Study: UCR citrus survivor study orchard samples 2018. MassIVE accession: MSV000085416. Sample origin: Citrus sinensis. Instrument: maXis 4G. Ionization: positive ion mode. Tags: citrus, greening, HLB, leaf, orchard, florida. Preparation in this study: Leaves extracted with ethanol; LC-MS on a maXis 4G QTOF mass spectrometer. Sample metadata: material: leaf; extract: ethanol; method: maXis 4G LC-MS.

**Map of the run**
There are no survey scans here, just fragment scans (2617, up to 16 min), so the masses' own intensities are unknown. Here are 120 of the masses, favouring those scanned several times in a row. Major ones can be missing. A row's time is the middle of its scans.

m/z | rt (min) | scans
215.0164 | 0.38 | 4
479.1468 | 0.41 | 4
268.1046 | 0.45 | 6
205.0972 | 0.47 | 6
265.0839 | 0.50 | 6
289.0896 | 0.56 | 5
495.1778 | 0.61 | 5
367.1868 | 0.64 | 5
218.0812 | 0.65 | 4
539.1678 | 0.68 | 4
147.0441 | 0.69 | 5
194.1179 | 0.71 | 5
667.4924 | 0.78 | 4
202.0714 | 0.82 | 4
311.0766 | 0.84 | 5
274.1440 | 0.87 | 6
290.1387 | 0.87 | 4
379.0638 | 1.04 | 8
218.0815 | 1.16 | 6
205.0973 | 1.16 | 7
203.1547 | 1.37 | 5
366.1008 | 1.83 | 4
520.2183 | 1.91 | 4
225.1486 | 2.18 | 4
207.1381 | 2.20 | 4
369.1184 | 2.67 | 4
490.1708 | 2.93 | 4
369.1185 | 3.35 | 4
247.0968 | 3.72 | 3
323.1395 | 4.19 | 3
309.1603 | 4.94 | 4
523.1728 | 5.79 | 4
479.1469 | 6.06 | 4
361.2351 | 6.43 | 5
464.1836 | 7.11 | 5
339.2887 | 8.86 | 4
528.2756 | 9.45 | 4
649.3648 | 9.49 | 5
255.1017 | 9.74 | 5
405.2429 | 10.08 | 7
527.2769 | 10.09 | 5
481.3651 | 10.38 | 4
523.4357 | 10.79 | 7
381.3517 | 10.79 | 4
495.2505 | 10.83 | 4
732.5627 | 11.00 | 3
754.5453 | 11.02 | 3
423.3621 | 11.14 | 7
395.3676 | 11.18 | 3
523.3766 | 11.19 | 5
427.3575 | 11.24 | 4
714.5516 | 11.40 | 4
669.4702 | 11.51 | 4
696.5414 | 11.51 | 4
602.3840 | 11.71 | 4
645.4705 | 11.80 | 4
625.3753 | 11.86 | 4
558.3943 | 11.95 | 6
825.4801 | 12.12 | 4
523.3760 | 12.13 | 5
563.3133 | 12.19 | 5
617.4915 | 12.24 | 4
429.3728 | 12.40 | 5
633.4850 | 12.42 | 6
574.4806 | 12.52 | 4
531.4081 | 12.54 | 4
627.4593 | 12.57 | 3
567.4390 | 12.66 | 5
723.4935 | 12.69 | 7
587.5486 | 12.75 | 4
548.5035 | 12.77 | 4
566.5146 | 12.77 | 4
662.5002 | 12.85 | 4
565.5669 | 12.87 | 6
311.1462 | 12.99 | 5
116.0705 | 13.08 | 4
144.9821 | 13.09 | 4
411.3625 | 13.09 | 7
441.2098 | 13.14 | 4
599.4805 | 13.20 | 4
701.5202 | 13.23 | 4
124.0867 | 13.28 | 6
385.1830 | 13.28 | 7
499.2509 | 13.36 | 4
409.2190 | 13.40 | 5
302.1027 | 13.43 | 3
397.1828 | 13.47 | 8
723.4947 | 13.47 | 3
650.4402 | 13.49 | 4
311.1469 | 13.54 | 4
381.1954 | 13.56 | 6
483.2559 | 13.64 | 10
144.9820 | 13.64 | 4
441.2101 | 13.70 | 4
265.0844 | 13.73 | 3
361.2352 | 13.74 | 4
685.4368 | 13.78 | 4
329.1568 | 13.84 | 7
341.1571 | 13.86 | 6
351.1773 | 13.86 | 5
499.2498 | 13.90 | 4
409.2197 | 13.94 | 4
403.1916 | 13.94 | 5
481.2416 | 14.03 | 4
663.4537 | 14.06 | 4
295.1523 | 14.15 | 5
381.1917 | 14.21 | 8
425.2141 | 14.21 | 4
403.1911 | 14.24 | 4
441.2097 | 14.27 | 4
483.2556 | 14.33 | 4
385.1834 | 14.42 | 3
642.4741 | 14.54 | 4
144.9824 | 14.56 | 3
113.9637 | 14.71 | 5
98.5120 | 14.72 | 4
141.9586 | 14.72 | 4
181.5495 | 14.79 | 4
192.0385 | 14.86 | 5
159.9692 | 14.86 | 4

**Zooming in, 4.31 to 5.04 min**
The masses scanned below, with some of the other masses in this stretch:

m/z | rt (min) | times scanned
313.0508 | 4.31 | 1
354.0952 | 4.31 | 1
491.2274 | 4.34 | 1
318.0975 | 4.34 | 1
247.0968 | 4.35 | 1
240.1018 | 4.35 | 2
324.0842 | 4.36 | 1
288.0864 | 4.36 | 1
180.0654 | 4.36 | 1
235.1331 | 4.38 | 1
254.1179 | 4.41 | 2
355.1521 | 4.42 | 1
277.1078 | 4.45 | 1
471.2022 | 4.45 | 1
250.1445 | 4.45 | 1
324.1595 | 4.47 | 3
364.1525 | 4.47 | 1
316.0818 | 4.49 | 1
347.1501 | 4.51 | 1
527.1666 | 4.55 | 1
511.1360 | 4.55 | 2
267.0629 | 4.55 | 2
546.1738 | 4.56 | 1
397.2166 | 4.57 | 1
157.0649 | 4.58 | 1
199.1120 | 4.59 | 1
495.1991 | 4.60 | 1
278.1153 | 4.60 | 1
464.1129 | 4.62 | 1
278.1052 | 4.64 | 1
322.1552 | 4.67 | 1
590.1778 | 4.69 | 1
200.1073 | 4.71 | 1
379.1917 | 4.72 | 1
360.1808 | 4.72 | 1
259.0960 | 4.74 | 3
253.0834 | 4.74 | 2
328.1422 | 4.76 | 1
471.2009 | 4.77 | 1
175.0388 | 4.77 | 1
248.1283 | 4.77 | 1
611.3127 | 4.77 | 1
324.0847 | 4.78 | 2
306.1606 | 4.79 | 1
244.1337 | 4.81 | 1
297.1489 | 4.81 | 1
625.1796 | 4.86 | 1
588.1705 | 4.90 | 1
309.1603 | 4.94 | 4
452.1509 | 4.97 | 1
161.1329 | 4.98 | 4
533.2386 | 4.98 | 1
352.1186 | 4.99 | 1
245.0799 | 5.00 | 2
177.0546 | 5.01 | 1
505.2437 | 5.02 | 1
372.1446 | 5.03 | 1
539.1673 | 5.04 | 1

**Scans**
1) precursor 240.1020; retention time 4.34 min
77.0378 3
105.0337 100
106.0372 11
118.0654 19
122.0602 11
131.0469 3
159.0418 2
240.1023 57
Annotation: C15H14NO2+; most likely C15H13NO2 as [M+H]+. No structure assigned.
Peak assignments:
- m/z 105.0337 C7H5O+
- m/z 118.0654 C8H8N+
- m/z 122.0602 C7H8NO+
- m/z 240.1023 C15H14NO2+ (precursor)

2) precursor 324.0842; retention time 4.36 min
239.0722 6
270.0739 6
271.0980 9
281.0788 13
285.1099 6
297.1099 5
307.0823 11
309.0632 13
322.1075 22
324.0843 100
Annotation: C16H15NNaO5+; most likely C16H15NO5 as [M+Na]+. No structure assigned.

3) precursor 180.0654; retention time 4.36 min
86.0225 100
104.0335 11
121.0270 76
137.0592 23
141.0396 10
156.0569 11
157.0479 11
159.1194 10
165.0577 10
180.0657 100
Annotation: The ion is C9H10NO3+. This scan alone may not settle the call.

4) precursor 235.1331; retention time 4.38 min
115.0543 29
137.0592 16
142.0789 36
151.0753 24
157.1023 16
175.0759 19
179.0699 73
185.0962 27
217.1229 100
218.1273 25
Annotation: C14H19O3+; most likely C14H18O3 as [M+H]+. No structure assigned.
Peak assignments:
- m/z 115.0543 C9H7+
- m/z 137.0592 C8H9O2+ (loss of C6H10O)
- m/z 151.0753 C9H11O2+ (loss of C5H8O)
- m/z 175.0759 C11H11O2+ (loss of C3H8O)
- m/z 179.0699 C10H11O3+ (loss of C4H8)
- m/z 185.0962 C13H13O+
- m/z 217.1229 C14H17O2+ (loss of H2O)

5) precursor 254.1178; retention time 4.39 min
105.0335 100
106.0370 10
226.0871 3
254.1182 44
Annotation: The ion is C16H16NO2+.
Peak assignments:
- m/z 105.0335 C7H5O+
- m/z 254.1182 C16H16NO2+ (precursor)

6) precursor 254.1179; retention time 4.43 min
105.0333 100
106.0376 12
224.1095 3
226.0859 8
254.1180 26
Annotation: The ion is C16H16NO2+.
Peak assignments:
- m/z 105.0333 C7H5O+
- m/z 226.0859 C14H12NO2+ (loss of C2H4)
- m/z 254.1180 C16H16NO2+ (precursor)

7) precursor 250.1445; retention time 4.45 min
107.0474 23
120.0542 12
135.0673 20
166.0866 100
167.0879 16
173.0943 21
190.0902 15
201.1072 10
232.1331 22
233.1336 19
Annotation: Losses from the precursor: H2O to 232.1331. Candidate ion formulas, none certain: C14H20NO3+, score 0.83. Top candidate: [M+H]+ of C14H19NO3. If C14H20NO3+: fragment formulas: 232.1331 C14H18NO2+, 166.0866 C9H12NO2+.

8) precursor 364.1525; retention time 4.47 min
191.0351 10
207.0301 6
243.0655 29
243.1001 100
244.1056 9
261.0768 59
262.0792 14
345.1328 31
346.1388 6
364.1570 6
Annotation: Tentative composition C20H23NNaO4+. This scan alone may not settle the call.
Peak assignments:
- m/z 243.0655 C14H11O4+

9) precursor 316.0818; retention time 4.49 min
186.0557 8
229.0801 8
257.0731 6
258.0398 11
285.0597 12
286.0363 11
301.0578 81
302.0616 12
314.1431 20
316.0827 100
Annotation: The ion is C16H14NO6+. Likely class: Quinolines and derivatives.
Peak assignments:
- m/z 186.0557 C11H8NO2+
- m/z 258.0398 C13H8NO5+ (loss of C3H6O)
- m/z 286.0363 C14H8NO6+ (loss of C2H6)
- m/z 301.0578 C15H11NO6+•
- m/z 316.0827 C16H14NO6+ (precursor)

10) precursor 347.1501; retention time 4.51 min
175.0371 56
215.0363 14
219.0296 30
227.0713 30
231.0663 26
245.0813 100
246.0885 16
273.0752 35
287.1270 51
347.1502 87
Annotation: C19H23O6+; most likely C19H22O6 as [M+H]+. No structure assigned.
Peak assignments:
- m/z 219.0296 C11H7O5+
- m/z 227.0713 C14H11O3+
- m/z 231.0663 C13H11O4+
- m/z 245.0813 C14H13O4+
- m/z 246.0885 C14H14O4+•
- m/z 273.0752 C15H13O5+ (loss of C4H10O)
- m/z 287.1270 C17H19O4+ (loss of C2H4O2)
- m/z 347.1502 C19H23O6+ (precursor)

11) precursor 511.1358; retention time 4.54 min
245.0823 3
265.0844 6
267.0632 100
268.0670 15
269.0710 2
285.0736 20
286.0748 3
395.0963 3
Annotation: Tentative composition C28H24NaO8+.
Peak assignments:
- m/z 285.0736 C14H14NaO5+

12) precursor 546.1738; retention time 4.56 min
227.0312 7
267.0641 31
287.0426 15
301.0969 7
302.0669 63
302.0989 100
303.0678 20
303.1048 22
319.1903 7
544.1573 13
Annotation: Candidate ion formulas, none certain: C28H29NNaO9+, score 0.17.

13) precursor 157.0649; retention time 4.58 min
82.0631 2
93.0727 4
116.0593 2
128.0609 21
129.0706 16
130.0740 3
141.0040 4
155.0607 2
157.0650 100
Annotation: C11H9O+; most likely C11H8O as [M+H]+. No structure assigned.
Peak assignments:
- m/z 128.0609 C10H8+•
- m/z 129.0706 C10H9+ (loss of CO)

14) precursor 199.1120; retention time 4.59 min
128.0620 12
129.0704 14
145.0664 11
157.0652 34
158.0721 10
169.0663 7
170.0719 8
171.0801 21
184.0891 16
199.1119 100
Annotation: The ion is C14H15O+.
Peak assignments:
- m/z 128.0620 C10H8+•
- m/z 129.0704 C10H9+ (loss of C4H6O)
- m/z 157.0652 C11H9O+ (loss of C3H6)
- m/z 158.0721 C11H10O+•
- m/z 170.0719 C12H10O+•
- m/z 171.0801 C12H11O+ (loss of C2H4)
- m/z 184.0891 C13H12O+•
- m/z 199.1119 C14H15O+ (precursor)

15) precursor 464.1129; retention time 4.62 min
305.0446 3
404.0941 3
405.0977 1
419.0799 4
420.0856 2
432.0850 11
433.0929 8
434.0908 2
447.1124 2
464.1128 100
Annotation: Formula only (level 4): C18H15F2N7O6, [M+H]+.
Peak assignments:
- m/z 432.0850 C17H12F2N7O5+ (loss of CH4O)
- m/z 433.0929 C17H13F2N7O5+•
- m/z 447.1124 C18H15F2N7O5+•
- m/z 464.1128 C18H16F2N7O6+ (precursor)

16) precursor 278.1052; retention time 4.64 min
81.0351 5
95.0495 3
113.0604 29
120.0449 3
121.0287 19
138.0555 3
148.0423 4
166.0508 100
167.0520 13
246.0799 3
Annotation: Candidate ion formulas, none certain: C11H20NO5S+, score 0.66. Top candidate: [M+H]+ of C11H19NO5S. If C11H20NO5S+: assigned ions: 166.0508 C8H8NO3+, 148.0423 C5H10NO2S+, 121.0287 C7H5O2+, 113.0604 C6H9O2+.

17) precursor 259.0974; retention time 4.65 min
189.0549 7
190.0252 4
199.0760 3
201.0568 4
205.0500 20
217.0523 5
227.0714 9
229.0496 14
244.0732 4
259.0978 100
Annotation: C15H15O4+; most likely C15H14O4 as [M+H]+. No structure assigned.
Peak assignments:
- m/z 189.0549 C11H9O3+ (loss of C4H6O)
- m/z 190.0252 C10H6O4+•
- m/z 199.0760 C13H11O2+ (loss of C2H4O2)
- m/z 205.0500 C11H9O4+ (loss of C4H6)
- m/z 227.0714 C14H11O3+ (loss of CH4O)
- m/z 229.0496 C13H9O4+ (loss of C2H6)
- m/z 244.0732 C14H12O4+•
- m/z 259.0978 C15H15O4+ (precursor)
Structure candidates for C15H14O4 [M+H]+, most likely first:
- Xanthoxyletin, COc1c2c(cc3oc(=O)ccc13)OC(C)(C)C=C2: 0.24
- 5-Methoxyseselin, COc1cc2c(c3oc(=O)ccc13)C=CC(C)(C)O2: 0.07
- something else: 0.69

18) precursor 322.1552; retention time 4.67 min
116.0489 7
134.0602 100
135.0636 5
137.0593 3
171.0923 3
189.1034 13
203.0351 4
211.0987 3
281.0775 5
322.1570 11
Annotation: C19H20N3O2+; most likely C19H19N3O2 as [M+H]+. No structure assigned.
Peak assignments:
- m/z 116.0489 C8H6N+
- m/z 134.0602 C8H8NO+
- m/z 322.1570 C19H20N3O2+ (precursor)
Structure candidates for C19H19N3O2 [M+H]+, most likely first:
- CNc1ccccc1C(=O)N1CCOC(c2cccc(C#N)c2)C1 (in silico): 0.13
- something else: 0.87

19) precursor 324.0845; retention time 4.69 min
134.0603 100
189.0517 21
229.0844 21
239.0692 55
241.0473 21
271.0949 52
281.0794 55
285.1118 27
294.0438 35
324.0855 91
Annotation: The ion is C16H15NNaO5+. Another ion of the same compound would help confirm this.
Peak assignments:
- m/z 134.0603 C8H8NO+
- m/z 189.0517 C9H10NaO3+
- m/z 241.0473 C12H10NaO4+ (loss of C4H5NO)
- m/z 271.0949 C16H15O4+ (loss of NNaO)
- m/z 281.0794 C15H14NaO4+ (loss of HNCO)
- m/z 324.0855 C16H15NNaO5+ (precursor)

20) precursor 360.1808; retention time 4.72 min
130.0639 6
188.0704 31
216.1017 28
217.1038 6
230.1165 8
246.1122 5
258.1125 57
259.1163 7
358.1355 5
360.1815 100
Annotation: C20H26NO5+; most likely C20H25NO5 as [M+H]+. No structure assigned. Likely class: Quinolines and derivatives.
Peak assignments:
- m/z 188.0704 C11H10NO2+
- m/z 216.1017 C13H14NO2+
- m/z 230.1165 C14H16NO2+
- m/z 246.1122 C14H16NO3+
- m/z 258.1125 C15H16NO3+
- m/z 360.1815 C20H26NO5+ (precursor)

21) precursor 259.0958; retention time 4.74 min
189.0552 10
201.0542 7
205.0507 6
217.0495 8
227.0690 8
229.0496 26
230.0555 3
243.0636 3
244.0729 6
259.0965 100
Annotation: The ion is C15H15O4+.
Peak assignments:
- m/z 189.0552 C11H9O3+ (loss of C4H6O)
- m/z 201.0542 C12H9O3+ (loss of C3H6O)
- m/z 205.0507 C11H9O4+ (loss of C4H6)
- m/z 217.0495 C12H9O4+ (loss of C3H6)
- m/z 227.0690 C14H11O3+ (loss of CH4O)
- m/z 229.0496 C13H9O4+ (loss of C2H6)
- m/z 243.0636 C14H11O4+ (loss of CH4)
- m/z 244.0729 C14H12O4+•
- m/z 259.0965 C15H15O4+ (precursor)

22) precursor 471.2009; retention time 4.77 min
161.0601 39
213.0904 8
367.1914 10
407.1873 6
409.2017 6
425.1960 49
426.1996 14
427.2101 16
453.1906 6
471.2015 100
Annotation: C26H30O8, [M+H]+: Limonin or an isomer (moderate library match). CC1(C)OC2CC(=O)OCC23C1CC(=O)C1(C)C3CCC2(C)C(c3ccoc3)OC(=O)C3OC321.
Peak assignments:
- m/z 161.0601 C10H9O2+
- m/z 213.0904 C14H13O2+
- m/z 367.1914 C23H27O4+
- m/z 407.1873 C25H27O5+ (loss of CH2O2 + H2O)
- m/z 409.2017 C25H29O5+ (loss of CH2O3)
- m/z 425.1960 C25H29O6+ (loss of CH2O2)
- m/z 427.2101 C25H31O6+ (loss of CO2)
- m/z 453.1906 C26H29O7+ (loss of H2O)
- m/z 471.2015 C26H31O8+ (precursor)

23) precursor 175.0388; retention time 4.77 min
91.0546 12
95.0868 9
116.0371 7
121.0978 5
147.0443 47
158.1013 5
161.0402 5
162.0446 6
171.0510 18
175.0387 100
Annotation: The ion is C10H7O3+. This scan alone may not settle the call.
Peak assignments:
- m/z 91.0546 C7H7+ (loss of C3O3)
- m/z 147.0443 C9H7O2+ (loss of CO)
- m/z 175.0387 C10H7O3+ (precursor)

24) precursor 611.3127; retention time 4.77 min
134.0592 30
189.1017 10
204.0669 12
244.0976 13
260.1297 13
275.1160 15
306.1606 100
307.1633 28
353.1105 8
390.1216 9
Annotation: C38H39N6O2+; most likely C19H19N3O as [2M+H]+. No structure assigned. Another ion of the same compound would help confirm this.
Peak assignments:
- m/z 134.0592 C8H8NO+
- m/z 189.1017 C11H13N2O+
- m/z 204.0669 C14H8N2+•
- m/z 260.1297 C18H16N2+•
- m/z 306.1606 C19H20N3O+

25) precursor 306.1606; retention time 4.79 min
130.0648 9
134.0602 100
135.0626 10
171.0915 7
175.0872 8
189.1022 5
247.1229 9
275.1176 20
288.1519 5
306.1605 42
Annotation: Appears at about the same time as scan 24, and together they fit one molecule, C19H19N3O, as [2M+H]+ there and [M+H]+ here. That would make the ion C19H20N3O+.
Peak assignments:
- m/z 130.0648 C9H8N+
- m/z 134.0602 C8H8NO+
- m/z 171.0915 C11H11N2+
- m/z 175.0872 C10H11N2O+
- m/z 189.1022 C11H13N2O+
- m/z 247.1229 C17H15N2+ (loss of C2H5NO)
- m/z 275.1176 C18H15N2O+ (loss of CH5N)
- m/z 306.1605 C19H20N3O+ (precursor)

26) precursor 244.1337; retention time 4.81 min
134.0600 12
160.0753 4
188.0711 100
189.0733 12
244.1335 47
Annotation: C15H18NO2+; most likely C15H17NO2 as [M+H]+. No structure assigned. Likely class: Quinolines and derivatives.
Peak assignments:
- m/z 134.0600 C8H8NO+
- m/z 160.0753 C10H10NO+ (loss of C5H8O)
- m/z 188.0711 C11H10NO2+ (loss of C4H8)
- m/z 244.1335 C15H18NO2+ (precursor)
Structure candidates for C15H17NO2 [M+H]+, most likely first:
- Cn1c(=O)c2c(c3ccccc31)OC(C)(C)CC2: 0.20
- something else: 0.80

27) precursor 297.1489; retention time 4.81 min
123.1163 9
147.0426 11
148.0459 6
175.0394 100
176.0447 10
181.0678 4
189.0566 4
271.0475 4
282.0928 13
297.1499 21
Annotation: The ion is C19H21O3+. This scan alone may not settle the call.
Peak assignments:
- m/z 123.1163 C9H15+
- m/z 175.0394 C10H7O3+
- m/z 297.1499 C19H21O3+ (precursor)

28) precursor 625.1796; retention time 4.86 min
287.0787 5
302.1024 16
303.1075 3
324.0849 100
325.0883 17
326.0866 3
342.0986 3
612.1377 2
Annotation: The ion is C32H30N2NaO10+. Likely class: Quinolines and derivatives.
Peak assignments:
- m/z 287.0787 C16H12N2NaO2+
- m/z 302.1024 C16H16NO5+

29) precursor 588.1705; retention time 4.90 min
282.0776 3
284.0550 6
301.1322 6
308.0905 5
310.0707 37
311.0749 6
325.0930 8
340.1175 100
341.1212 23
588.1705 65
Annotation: C28H30NO13+; most likely C28H29NO13 as [M+H]+. No structure assigned.
Peak assignments:
- m/z 284.0550 C15H10NO5+
- m/z 308.0905 C18H14NO4+
- m/z 310.0707 C17H12NO5+
- m/z 325.0930 C15H17O8+
- m/z 340.1175 C19H18NO5+
- m/z 588.1705 C28H30NO13+ (precursor)

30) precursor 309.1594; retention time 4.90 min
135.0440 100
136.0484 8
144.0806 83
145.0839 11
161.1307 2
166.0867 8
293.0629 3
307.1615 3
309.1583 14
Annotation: C19H21N2O2+; most likely C19H20N2O2 as [M+H]+. No structure assigned.
Peak assignments:
- m/z 135.0440 C8H7O2+
- m/z 144.0806 C10H10N+
- m/z 166.0867 C9H12NO2+
- m/z 309.1583 C19H21N2O2+ (precursor)

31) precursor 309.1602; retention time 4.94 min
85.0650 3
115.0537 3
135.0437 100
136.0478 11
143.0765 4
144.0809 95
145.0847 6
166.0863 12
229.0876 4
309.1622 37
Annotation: C19H21N2O2+; most likely C19H20N2O2 as [M+H]+. No structure assigned.
Peak assignments:
- m/z 135.0437 C8H7O2+
- m/z 144.0809 C10H10N+
- m/z 166.0863 C9H12NO2+
- m/z 309.1622 C19H21N2O2+ (precursor)

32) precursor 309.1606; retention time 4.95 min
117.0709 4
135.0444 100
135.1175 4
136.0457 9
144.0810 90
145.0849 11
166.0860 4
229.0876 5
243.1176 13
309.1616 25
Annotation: C19H21N2O2+; most likely C19H20N2O2 as [M+H]+. No structure assigned.
Peak assignments:
- m/z 135.0444 C8H7O2+
- m/z 135.1175 C10H15+
- m/z 144.0810 C10H10N+
- m/z 309.1616 C19H21N2O2+ (precursor)

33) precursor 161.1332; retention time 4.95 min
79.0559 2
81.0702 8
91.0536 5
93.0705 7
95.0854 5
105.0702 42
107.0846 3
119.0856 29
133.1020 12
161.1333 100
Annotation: The ion is C12H17+.
Peak assignments:
- m/z 81.0702 C6H9+ (loss of C6H8)
- m/z 91.0536 C7H7+ (loss of C5H10)
- m/z 93.0705 C7H9+ (loss of C5H8)
- m/z 95.0854 C7H11+ (loss of C5H6)
- m/z 105.0702 C8H9+ (loss of C4H8)
- m/z 107.0846 C8H11+ (loss of C4H6)
- m/z 119.0856 C9H11+ (loss of C3H6)
- m/z 133.1020 C10H13+ (loss of C2H4)
- m/z 161.1333 C12H17+ (precursor)

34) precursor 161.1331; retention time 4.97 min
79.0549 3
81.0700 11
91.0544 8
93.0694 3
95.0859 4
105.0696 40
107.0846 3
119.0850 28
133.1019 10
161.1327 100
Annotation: The ion is C12H17+.
Peak assignments:
- m/z 79.0549 C6H7+ (loss of C6H10)
- m/z 81.0700 C6H9+ (loss of C6H8)
- m/z 91.0544 C7H7+ (loss of C5H10)
- m/z 93.0694 C7H9+ (loss of C5H8)
- m/z 95.0859 C7H11+ (loss of C5H6)
- m/z 105.0696 C8H9+ (loss of C4H8)
- m/z 107.0846 C8H11+ (loss of C4H6)
- m/z 119.0850 C9H11+ (loss of C3H6)
- m/z 133.1019 C10H13+ (loss of C2H4)
- m/z 161.1327 C12H17+ (precursor)

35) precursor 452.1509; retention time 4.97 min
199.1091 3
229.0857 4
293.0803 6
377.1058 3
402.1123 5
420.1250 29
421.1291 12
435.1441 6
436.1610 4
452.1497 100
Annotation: Losses from the precursor: CH4O to 420.1250.

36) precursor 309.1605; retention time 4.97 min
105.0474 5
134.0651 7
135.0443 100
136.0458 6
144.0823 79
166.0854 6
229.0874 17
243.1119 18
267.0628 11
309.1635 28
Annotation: C19H21N2O2+; most likely C19H20N2O2 as [M+H]+. No structure assigned.
Peak assignments:
- m/z 135.0443 C8H7O2+
- m/z 166.0854 C9H12NO2+
- m/z 229.0874 C17H11N+•
- m/z 243.1119 C14H15N2O2+ (loss of C5H6)

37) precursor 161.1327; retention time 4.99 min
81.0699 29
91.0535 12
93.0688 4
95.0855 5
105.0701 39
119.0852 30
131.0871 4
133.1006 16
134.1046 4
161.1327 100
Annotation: The ion is C12H17+.
Peak assignments:
- m/z 81.0699 C6H9+ (loss of C6H8)
- m/z 91.0535 C7H7+ (loss of C5H10)
- m/z 93.0688 C7H9+ (loss of C5H8)
- m/z 95.0855 C7H11+ (loss of C5H6)
- m/z 105.0701 C8H9+ (loss of C4H8)
- m/z 119.0852 C9H11+ (loss of C3H6)
- m/z 133.1006 C10H13+ (loss of C2H4)
- m/z 161.1327 C12H17+ (precursor)

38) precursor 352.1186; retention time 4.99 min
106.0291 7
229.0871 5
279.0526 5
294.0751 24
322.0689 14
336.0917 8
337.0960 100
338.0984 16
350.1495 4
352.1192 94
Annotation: C20H18NO5+; most likely C20H17NO5 as [M+H]+. No structure assigned.
Peak assignments:
- m/z 106.0291 C6H4NO+
- m/z 229.0871 C14H13O3+
- m/z 294.0751 C17H12NO4+ (loss of C3H6O)
- m/z 322.0689 C18H12NO5+ (loss of C2H6)
- m/z 337.0960 C19H15NO5+•
- m/z 352.1192 C20H18NO5+ (precursor)

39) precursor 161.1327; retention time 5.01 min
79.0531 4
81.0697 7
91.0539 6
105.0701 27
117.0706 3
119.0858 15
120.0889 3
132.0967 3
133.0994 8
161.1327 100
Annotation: The ion is C12H17+.
Peak assignments:
- m/z 79.0531 C6H7+ (loss of C6H10)
- m/z 81.0697 C6H9+ (loss of C6H8)
- m/z 91.0539 C7H7+ (loss of C5H10)
- m/z 105.0701 C8H9+ (loss of C4H8)
- m/z 117.0706 C9H9+ (loss of C3H8)
- m/z 119.0858 C9H11+ (loss of C3H6)
- m/z 161.1327 C12H17+ (precursor)
Structure candidates for C12H18O [M+H-H2O]+, most likely first:
- 1-ethenyl-2-methyl-5-prop-1-en-2-ylcyclohex-2-en-1-ol, C=CC1(O)CC(C(=C)C)CC=C1C: 0.06
- CC1(C)C2CC=C(C3(O)CC3)C1C2: 0.06
- 3-(6,6-dimethyl-2-bicyclo[3.1.1]hept-2-enyl)prop-2-en-1-ol, CC1(C)C2CC=C(C=CCO)C1C2: 0.04
- 4,7-dimethyl-2,3,4,4a,5,6-hexahydronaphthalen-2-ol, CC1=CC2=CC(O)CC(C)C2CC1: 0.03
- something else: 0.81

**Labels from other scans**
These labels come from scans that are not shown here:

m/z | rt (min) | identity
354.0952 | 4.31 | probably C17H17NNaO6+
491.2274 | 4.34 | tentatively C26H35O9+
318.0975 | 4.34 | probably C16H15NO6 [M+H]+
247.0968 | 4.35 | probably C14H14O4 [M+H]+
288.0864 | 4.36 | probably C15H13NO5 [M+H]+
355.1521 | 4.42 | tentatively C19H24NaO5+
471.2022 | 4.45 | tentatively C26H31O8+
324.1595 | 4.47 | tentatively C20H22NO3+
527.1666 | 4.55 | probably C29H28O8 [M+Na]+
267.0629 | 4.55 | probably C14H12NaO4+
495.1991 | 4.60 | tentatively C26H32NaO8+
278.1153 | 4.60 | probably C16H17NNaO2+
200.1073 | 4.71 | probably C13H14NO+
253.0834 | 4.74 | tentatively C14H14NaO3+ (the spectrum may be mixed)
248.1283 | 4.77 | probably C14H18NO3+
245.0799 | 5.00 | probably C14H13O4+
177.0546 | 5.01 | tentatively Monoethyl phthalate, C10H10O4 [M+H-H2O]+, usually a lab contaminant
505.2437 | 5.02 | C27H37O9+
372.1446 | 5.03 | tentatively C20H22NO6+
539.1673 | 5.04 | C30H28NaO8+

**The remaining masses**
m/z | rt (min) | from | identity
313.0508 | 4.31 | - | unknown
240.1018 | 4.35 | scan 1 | probably C15H13NO2 [M+H]+
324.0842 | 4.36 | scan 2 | probably C16H15NO5 [M+Na]+
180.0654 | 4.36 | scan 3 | probably C9H10NO3+
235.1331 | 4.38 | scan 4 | probably C14H18O3 [M+H]+
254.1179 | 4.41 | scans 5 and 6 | C16H16NO2+
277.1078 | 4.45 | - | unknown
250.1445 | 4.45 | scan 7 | unknown
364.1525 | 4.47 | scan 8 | tentatively C20H23NNaO4+
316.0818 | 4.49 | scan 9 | C16H14NO6+
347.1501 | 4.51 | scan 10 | probably C19H22O6 [M+H]+
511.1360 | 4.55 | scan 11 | tentatively C28H24NaO8+
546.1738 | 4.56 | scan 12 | unknown
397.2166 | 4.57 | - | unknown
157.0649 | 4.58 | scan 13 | probably C11H8O [M+H]+
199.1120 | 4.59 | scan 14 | C14H15O+
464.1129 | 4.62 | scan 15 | probably C18H15F2N7O6 [M+H]+
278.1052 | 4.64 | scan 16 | unknown
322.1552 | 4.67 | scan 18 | probably C19H19N3O2 [M+H]+
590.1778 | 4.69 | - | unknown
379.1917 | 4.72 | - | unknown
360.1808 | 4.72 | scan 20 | probably C20H25NO5 [M+H]+
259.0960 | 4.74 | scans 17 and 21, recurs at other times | probably C15H14O4 [M+H]+ (perhaps background, or a peak's tail)
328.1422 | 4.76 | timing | probably [M+Na]+ of the molecule that gives 611.3127 (C19H19N3O)
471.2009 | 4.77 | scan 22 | tentatively Limonin or an isomer, C26H30O8 [M+H]+
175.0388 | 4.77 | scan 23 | probably C10H7O3+
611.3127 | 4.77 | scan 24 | probably C19H19N3O [2M+H]+
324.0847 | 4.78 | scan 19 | probably C16H15NNaO5+
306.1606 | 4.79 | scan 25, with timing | probably [M+H]+ of the molecule that gives 611.3127 (C19H19N3O)
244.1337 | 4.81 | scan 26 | probably C15H17NO2 [M+H]+
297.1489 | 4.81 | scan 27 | probably C19H21O3+
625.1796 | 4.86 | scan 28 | C32H30N2NaO10+
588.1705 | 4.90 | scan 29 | probably C28H29NO13 [M+H]+
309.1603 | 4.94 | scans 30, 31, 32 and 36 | probably C19H20N2O2 [M+H]+
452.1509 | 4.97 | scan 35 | unknown
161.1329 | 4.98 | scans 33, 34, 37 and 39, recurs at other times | C12H17+ (perhaps background, or a peak's tail)
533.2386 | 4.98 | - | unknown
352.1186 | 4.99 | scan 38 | probably C20H17NO5 [M+H]+

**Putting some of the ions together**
- At 4.77 min, 3 masses probably come from one molecule, C19H19N3O: 611.3127 [2M+H]+, 306.1606 [M+H]+ and 328.1422 [M+Na]+.